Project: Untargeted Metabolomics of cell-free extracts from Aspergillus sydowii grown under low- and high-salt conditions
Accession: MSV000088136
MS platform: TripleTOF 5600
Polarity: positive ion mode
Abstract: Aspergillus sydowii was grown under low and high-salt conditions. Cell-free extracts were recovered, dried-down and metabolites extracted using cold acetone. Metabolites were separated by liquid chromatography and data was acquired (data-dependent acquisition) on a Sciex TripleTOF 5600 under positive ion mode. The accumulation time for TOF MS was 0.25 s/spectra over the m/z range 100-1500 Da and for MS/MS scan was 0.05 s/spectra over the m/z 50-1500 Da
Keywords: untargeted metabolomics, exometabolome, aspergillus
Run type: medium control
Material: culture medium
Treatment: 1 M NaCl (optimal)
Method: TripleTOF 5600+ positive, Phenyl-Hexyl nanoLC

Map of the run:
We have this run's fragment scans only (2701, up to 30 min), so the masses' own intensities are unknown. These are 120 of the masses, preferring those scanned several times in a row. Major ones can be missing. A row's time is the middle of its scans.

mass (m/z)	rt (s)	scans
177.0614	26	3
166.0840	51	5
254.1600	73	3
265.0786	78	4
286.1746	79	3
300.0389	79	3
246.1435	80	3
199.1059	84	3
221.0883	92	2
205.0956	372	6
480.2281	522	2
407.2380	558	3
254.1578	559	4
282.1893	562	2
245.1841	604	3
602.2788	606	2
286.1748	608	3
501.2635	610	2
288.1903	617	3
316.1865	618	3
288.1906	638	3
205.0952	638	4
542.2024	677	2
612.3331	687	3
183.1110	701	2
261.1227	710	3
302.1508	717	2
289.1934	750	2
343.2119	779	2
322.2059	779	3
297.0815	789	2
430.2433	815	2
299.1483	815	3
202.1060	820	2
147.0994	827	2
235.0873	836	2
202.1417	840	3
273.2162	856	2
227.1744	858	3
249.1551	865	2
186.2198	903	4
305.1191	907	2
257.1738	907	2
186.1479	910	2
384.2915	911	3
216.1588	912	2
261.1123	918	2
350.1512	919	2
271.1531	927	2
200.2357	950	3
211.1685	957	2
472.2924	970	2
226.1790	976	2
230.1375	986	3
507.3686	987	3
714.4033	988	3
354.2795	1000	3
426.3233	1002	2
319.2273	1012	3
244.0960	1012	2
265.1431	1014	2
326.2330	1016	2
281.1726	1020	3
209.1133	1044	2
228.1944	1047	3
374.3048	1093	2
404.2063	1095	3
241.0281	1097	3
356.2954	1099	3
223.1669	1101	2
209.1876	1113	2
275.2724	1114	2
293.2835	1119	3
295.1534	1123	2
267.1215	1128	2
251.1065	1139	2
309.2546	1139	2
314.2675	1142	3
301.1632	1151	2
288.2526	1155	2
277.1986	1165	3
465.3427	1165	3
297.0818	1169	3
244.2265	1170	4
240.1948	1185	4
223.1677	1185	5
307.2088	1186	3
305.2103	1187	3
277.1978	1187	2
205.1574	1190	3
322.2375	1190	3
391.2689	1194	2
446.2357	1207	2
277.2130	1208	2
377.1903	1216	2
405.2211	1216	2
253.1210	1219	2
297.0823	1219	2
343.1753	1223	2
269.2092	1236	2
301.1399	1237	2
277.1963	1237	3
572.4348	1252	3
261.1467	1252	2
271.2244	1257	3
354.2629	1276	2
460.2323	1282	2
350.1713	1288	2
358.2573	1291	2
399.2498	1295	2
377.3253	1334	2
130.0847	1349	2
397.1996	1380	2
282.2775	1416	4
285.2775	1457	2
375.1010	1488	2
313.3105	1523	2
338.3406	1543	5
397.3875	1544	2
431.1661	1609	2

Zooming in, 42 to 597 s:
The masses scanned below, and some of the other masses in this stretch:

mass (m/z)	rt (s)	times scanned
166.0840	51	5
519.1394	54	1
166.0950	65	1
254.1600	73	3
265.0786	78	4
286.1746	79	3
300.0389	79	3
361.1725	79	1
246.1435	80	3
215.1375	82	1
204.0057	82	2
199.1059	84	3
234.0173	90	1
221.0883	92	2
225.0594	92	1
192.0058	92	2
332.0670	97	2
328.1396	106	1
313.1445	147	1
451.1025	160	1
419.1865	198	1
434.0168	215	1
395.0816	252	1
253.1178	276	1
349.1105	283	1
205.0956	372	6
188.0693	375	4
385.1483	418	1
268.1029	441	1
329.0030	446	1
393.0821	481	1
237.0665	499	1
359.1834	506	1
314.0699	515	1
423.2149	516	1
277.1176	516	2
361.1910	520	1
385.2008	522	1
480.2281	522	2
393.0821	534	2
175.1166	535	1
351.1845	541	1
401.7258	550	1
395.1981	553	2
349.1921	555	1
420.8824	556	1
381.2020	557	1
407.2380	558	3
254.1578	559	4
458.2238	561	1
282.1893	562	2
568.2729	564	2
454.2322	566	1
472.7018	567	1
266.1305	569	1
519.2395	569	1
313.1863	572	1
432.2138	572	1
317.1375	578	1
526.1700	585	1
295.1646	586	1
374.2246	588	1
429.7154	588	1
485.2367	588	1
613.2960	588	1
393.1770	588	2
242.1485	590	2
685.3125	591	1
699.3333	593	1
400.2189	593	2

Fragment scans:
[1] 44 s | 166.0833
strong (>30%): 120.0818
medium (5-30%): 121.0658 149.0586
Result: Phenylalanine, NC(Cc1ccccc1)C(=O)O; C9H11NO2, [M+H]+. No standard was run. (p = 0.91). Likely class: Carboxylic acids and derivatives.
Peaks: 120.0818 = C8H10N+ phenylalanine immonium | 121.0658 = C8H9O+ (loss of CH3NO) | 149.0586 = C9H9O2+ (loss of NH3)
Candidates for C9H11NO2 [M+H]+, with the chance of each: Phenylalanine, NC(Cc1ccccc1)C(=O)O (0.91) | something else (0.09)

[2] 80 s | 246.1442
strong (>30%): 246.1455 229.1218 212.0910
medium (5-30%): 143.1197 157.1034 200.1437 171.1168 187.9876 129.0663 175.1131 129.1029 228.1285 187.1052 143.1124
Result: Best ion formula, uncertain: C10H20N3O4+. This scan alone may not settle the call.

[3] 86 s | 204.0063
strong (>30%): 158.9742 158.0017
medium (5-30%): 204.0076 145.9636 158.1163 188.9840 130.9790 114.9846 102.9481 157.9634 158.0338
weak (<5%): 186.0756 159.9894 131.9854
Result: Likely inorganic or metal-containing ion. (p = 0.80)

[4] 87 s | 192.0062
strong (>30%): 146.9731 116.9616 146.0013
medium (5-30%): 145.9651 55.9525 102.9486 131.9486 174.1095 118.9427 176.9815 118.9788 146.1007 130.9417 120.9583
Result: Likely inorganic or metal-containing ion. (p = 0.80)

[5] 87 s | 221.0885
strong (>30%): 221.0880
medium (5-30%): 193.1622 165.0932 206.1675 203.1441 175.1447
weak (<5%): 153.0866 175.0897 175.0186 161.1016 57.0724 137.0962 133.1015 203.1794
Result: Best ion formula, uncertain: C9H14N2NaO3+. This ion alone may not settle the call.

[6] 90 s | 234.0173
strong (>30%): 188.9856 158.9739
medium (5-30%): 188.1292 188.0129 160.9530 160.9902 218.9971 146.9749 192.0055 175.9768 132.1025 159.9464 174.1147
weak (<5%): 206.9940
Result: Likely inorganic or metal-containing ion. (p = 0.80)

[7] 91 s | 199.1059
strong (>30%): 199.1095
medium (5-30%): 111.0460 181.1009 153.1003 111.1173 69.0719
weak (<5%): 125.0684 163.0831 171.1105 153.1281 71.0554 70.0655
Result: Ion formula C9H15N2O3+; adduct and structure open.

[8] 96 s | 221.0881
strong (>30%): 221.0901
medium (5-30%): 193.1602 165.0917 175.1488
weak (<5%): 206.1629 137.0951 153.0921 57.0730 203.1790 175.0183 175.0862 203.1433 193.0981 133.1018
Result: Best ion formula, uncertain: C9H14N2NaO3+. This ion alone may not settle the call.

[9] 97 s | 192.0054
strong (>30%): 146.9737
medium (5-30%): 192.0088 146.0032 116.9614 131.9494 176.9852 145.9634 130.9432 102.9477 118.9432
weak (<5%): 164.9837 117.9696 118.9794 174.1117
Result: Likely inorganic or metal-containing ion. (p = 0.80)

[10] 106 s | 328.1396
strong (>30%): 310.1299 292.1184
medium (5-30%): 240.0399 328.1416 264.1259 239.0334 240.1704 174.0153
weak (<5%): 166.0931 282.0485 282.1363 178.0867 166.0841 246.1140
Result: C15H22NO7+; most likely C15H21NO7 as [M+H]+. No structure assigned. (p = 0.81).
Peaks: 264.1259 = C14H18NO4+ (loss of CH2O2 + H2O) | 282.1363 = C14H20NO5+ (loss of CH2O2) | 292.1184 = C15H18NO5+ (loss of 2 H2O) | 310.1299 = C15H20NO6+ (loss of H2O) | 328.1416 = C15H22NO7+ (precursor)

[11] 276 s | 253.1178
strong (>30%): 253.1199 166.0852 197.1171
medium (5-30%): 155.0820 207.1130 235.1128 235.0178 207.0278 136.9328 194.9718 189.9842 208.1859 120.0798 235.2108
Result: Best ion formula, uncertain: C12H17N2O4+. (p = 0.59).
Peaks: 120.0798 = C8H10N+ | 155.0820 = C7H11N2O2+ (loss of C5H6O2) | 166.0852 = C9H12NO2+ (loss of C3H5NO2) | 197.1171 = C11H17O3+ (loss of CN2O) | 207.1130 = C11H15N2O2+ (loss of CH2O2) | 253.1199 = C12H17N2O4+ (precursor)

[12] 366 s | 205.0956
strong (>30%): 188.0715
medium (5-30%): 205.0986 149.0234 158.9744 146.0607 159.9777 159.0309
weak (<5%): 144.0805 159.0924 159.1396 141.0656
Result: [M+H]+ of C11H12N2O2; best candidate, uncertain: Tryptophan, NC(Cc1c[nH]c2ccccc12)C(=O)O. (p = 0.56).
Peaks: 146.0607 = C9H8NO+ (loss of C2H5NO) | 188.0715 = C11H10NO2+ (loss of NH3) | 205.0986 = C11H13N2O2+ (precursor)
Candidates for C11H12N2O2 [M+H]+, with the chance of each: Tryptophan, NC(Cc1c[nH]c2ccccc12)C(=O)O (0.56) | 2-(1H-indol-3-ylmethylamino)acetic acid, O=C(O)CNCc1c[nH]c2ccccc12 (0.09) | something else (0.35)

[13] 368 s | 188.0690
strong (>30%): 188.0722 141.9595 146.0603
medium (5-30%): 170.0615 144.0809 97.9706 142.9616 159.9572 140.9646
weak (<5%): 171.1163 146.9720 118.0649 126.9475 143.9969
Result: Appears at about the same time as scan 12, and the two masses fit one molecule, C11H12N2O2, as [M+H]+ there and [M+H-NH3]+ here. The ion is then C11H10NO2+.

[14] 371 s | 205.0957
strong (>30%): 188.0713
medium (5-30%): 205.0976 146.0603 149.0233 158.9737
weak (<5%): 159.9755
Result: Likely Tryptophan, NC(Cc1c[nH]c2ccccc12)C(=O)O (C11H12N2O2, [M+H]+). (p = 0.75). Likely class: Indoles and derivatives.
Peaks: 146.0603 = C9H8NO+ (loss of C2H5NO) | 188.0713 = C11H10NO2+ (loss of NH3) | 205.0976 = C11H13N2O2+ (precursor)
Candidates for C11H12N2O2 [M+H]+, with the chance of each: Tryptophan, NC(Cc1c[nH]c2ccccc12)C(=O)O (0.75) | something else (0.25)

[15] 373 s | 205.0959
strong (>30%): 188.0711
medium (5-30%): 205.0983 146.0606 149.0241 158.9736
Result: Likely Tryptophan, NC(Cc1c[nH]c2ccccc12)C(=O)O (C11H12N2O2, [M+H]+). (p = 0.76).
Peaks: 146.0606 = C9H8NO+ (loss of C2H5NO) | 188.0711 = C11H10NO2+ (loss of NH3) | 205.0983 = C11H13N2O2+ (precursor)
Candidates for C11H12N2O2 [M+H]+, with the chance of each: Tryptophan, NC(Cc1c[nH]c2ccccc12)C(=O)O (0.76) | something else (0.24)

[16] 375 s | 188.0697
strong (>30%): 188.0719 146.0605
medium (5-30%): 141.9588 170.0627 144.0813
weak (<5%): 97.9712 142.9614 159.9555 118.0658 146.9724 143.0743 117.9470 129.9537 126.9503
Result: Comes out with scan 14, and the two masses fit one molecule, C11H12N2O2, as [M+H]+ there and [M+H-NH3]+ here. The ion is then C11H10NO2+.
Peaks: 118.0658 = C8H8N+ (loss of C3H2O2) | 144.0813 = C10H10N+ (loss of CO2) | 146.0605 = C9H8NO+ (loss of C2H2O) | 170.0627 = C11H8NO+ (loss of H2O) | 188.0719 = C11H10NO2+ (precursor)

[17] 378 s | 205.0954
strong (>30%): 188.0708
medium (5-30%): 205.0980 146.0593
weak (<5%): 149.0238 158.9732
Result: Likely Tryptophan, NC(Cc1c[nH]c2ccccc12)C(=O)O (C11H12N2O2, [M+H]+). (p = 0.76).
Peaks: 146.0593 = C9H8NO+ (loss of C2H5NO) | 188.0708 = C11H10NO2+ (loss of NH3) | 205.0980 = C11H13N2O2+ (precursor)
Candidates for C11H12N2O2 [M+H]+, with the chance of each: Tryptophan, NC(Cc1c[nH]c2ccccc12)C(=O)O (0.76) | something else (0.24)

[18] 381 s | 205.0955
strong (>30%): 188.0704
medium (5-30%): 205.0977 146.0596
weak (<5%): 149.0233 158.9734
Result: Likely Tryptophan, NC(Cc1c[nH]c2ccccc12)C(=O)O (C11H12N2O2, [M+H]+). (p = 0.77).
Peaks: 146.0596 = C9H8NO+ (loss of C2H5NO) | 188.0704 = C11H10NO2+ (loss of NH3) | 205.0977 = C11H13N2O2+ (precursor)
Candidates for C11H12N2O2 [M+H]+, with the chance of each: Tryptophan, NC(Cc1c[nH]c2ccccc12)C(=O)O (0.77) | something else (0.23)

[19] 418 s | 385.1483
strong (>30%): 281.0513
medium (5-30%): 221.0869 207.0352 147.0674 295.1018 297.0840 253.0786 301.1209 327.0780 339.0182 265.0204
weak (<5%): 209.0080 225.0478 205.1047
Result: Likely siloxane background ion. (p = 0.95)

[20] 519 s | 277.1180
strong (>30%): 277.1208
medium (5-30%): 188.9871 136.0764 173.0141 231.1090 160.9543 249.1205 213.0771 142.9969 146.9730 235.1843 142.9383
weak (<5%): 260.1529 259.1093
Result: Best ion formula, uncertain: C14H17N2O4+.

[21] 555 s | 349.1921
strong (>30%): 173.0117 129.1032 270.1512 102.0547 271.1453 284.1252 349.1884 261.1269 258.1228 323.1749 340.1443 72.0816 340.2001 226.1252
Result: Best ion formula, uncertain: C22H25N2O2+. (p = 0.58).
Peaks: 72.0816 = C4H10N+ | 102.0547 = C4H8NO2+ | 129.1032 = C6H13N2O+ | 226.1252 = C15H16NO+ | 261.1269 = C19H17O+ (loss of C3H8N2O) | 270.1512 = C17H20NO2+ (loss of C5H5N) | 271.1453 = C16H19N2O2+ (loss of C6H6) | 323.1749 = C20H23N2O2+ (loss of C2H2)
Candidates for C22H25N2O2 [M]+, with the chance of each: NC(=O)C[N+]1(CC#CC(O)(c2ccccc2)c2ccccc2)CCCC1 (0.43) | something else (0.57)

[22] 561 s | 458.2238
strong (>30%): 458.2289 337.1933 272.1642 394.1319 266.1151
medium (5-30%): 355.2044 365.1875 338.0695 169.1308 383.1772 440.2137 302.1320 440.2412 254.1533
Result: Ion formula C19H32N5O8+; adduct and structure open. This ion alone may not settle the call. (p = 0.91).
Peaks: 266.1151 = C12H16N3O4+ | 302.1320 = C7H20N5O8+ | 365.1875 = C17H25N4O5+ (loss of C2H7NO3) | 440.2137 = C19H30N5O7+ (loss of H2O) | 458.2289 = C19H32N5O8+ (precursor)

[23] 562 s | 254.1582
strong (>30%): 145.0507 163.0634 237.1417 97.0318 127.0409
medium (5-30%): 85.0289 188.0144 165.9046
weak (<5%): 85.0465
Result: Best ion formula, uncertain: C10H24NO6+. This scan alone may not settle the call. Much of the strong signal is not assigned to this ion.

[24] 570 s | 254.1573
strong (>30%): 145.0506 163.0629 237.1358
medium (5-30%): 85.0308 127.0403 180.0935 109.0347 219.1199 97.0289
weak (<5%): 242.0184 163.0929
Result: Best ion formula, uncertain: C10H24NO6+. Much of the strong signal is not assigned to this ion.

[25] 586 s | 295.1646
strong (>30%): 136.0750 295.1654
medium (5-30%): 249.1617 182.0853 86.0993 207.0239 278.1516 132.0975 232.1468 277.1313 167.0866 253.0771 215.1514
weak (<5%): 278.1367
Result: C15H23N2O4+; most likely C15H22N2O4 as [M+H]+. No structure assigned. (p = 0.92).
Peaks: 136.0750 = C8H10NO+ | 167.0866 = C13H11+ | 249.1617 = C14H21N2O2+ (loss of CH2O2) | 295.1654 = C15H23N2O4+ (precursor)
Candidates for C15H22N2O4 [M+H]+, with the chance of each: H-Tyr-Leu-OH, CC(C)CC(NC(=O)C(N)Cc1ccc(O)cc1)C(=O)O (0.15) | H-Tyr-Ile-OH, CCC(C)C(NC(=O)C(N)Cc1ccc(O)cc1)C(=O)O (0.07) | something else (0.78)

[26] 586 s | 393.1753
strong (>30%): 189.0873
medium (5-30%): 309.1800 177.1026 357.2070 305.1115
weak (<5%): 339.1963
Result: C18H25N4O6+; most likely C18H24N4O6 as [M+H]+. No structure assigned. (p = 0.93).
Peaks: 177.1026 = C10H13N2O+ | 189.0873 = C7H13N2O4+ | 305.1115 = C15H17N2O5+ (loss of C3H8N2O) | 309.1800 = C16H25N2O4+ (loss of C2N2O2)
Candidates for C18H24N4O6 [M+H]+, with the chance of each: NC(Cc1ccccc1)C(=O)NCC(=O)N1CC(O)CC1C(=O)NCC(=O)O (in silico) (0.19) | NCC(=O)NC(Cc1ccccc1)C(=O)N1CC(O)CC1C(=O)NCC(=O)O (in silico) (0.03) | something else (0.78)

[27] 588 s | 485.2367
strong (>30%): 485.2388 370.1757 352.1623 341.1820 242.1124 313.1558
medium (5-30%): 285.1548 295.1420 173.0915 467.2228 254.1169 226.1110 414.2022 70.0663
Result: C20H33N6O8+; most likely C20H32N6O8 as [M+H]+. No structure assigned. This scan alone may not settle the call. (p = 0.79).
Peaks: 70.0663 = C4H8N+ | 352.1623 = C15H22N5O5+ | 370.1757 = C15H24N5O6+ | 414.2022 = C17H28N5O7+ (loss of C3H5NO) | 467.2228 = C20H31N6O7+ (loss of H2O) | 485.2388 = C20H33N6O8+ (precursor)
Candidates for C20H32N6O8 [M+H]+, with the chance of each: CC(NC(=O)C1CCCN1C(=O)CNC(=O)C(N)CO)C(=O)NCC(=O)N1CCCC1C(=O)O (in silico) (0.16) | something else (0.84)

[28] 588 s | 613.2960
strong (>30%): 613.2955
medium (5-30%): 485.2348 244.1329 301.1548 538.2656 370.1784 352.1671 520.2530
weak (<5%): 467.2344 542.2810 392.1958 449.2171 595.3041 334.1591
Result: C25H41N8O10+; most likely C25H40N8O10 as [M+H]+. No structure assigned. This scan alone may not settle the call. (p = 0.78).
Peaks: 370.1784 = C20H24N3O4+ | 520.2530 = C23H34N7O7+ (loss of C2H7NO3) | 538.2656 = C23H36N7O8+ (loss of C2H5NO2) | 542.2810 = C24H40N5O9+ (loss of CHN3O) | 613.2955 = C25H41N8O10+ (precursor)

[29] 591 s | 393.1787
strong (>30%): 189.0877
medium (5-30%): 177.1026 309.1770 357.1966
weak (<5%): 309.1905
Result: C18H25N4O6+; most likely C18H24N4O6 as [M+H]+. No structure assigned. (p = 0.95).
Peaks: 177.1026 = C10H13N2O+ | 189.0877 = C7H13N2O4+ | 309.1905 = C15H25N4O3+ (loss of C3O3)
Candidates for C18H24N4O6 [M+H]+, with the chance of each: NC(Cc1ccccc1)C(=O)NCC(=O)N1CC(O)CC1C(=O)NCC(=O)O (in silico) (0.19) | NCC(=O)NC(Cc1ccccc1)C(=O)N1CC(O)CC1C(=O)NCC(=O)O (in silico) (0.03) | something else (0.78)

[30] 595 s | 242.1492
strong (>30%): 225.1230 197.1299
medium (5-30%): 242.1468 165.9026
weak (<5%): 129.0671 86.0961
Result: Likely CC(C)CC1NC(=O)C(CCC(N)=O)NC1=O or a close isomer (C11H19N3O3, [M+H]+). (p = 0.71). Likely class: Carboxylic acids and derivatives.
Peaks: 86.0961 = C5H12N+ | 129.0671 = C5H9N2O2+ | 197.1299 = C10H17N2O2+ (loss of CH3NO) | 225.1230 = C11H17N2O3+ (loss of NH3)

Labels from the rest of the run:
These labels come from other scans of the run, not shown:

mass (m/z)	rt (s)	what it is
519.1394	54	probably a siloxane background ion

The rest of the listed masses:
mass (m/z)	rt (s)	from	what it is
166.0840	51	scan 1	Phenylalanine, C9H11NO2 [M+H]+
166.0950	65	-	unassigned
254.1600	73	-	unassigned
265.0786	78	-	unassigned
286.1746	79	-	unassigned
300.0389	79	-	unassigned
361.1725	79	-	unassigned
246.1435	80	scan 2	tentatively C10H20N3O4+
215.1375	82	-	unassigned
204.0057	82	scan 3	probably an inorganic or metal-containing ion
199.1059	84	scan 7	probably C9H15N2O3+
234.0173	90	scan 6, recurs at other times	probably an inorganic or metal-containing ion (perhaps background, or a peak's tail)
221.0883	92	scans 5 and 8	tentatively C9H14N2NaO3+
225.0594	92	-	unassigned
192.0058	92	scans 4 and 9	probably an inorganic or metal-containing ion
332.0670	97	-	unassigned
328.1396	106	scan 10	probably C15H21NO7 [M+H]+
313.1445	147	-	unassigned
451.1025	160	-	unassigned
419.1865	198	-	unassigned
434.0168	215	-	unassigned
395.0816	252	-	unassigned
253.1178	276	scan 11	tentatively C12H17N2O4+
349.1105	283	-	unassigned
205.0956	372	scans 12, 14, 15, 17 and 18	likely Tryptophan, C11H12N2O2 [M+H]+
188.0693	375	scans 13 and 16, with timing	probably [M+H-NH3]+ of the molecule that gives 205.0956 (likely Tryptophan)
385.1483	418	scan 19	probably a siloxane background ion
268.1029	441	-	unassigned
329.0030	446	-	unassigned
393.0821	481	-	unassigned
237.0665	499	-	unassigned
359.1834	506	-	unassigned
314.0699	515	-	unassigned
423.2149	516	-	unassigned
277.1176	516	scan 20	tentatively C14H17N2O4+
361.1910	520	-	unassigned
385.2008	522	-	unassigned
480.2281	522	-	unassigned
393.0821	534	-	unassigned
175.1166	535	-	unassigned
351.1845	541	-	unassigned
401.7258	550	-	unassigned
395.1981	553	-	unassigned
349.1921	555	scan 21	tentatively C22H25N2O2+
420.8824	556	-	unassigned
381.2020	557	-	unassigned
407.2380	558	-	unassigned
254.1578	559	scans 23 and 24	tentatively C10H24NO6+ (the spectrum may be mixed)
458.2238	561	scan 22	probably C19H32N5O8+
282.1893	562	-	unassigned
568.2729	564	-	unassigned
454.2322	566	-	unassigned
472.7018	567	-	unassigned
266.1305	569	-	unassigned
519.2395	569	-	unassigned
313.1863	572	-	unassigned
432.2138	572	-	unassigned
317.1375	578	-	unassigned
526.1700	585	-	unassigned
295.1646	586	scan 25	probably C15H22N2O4 [M+H]+
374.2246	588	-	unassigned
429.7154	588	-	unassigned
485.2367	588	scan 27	probably C20H32N6O8 [M+H]+
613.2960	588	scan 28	probably C25H40N8O10 [M+H]+
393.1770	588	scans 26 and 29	probably C18H24N4O6 [M+H]+
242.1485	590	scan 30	likely CC(C)CC1NC(=O)C(CCC(N)=O)NC1=O or an isomer, C11H19N3O3 [M+H]+
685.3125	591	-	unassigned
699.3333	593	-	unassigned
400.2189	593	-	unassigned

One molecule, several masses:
- At 372 s, 2 masses probably come from one molecule, likely Tryptophan (C11H12N2O2): 205.0956 [M+H]+ and 188.0693 [M+H-NH3]+.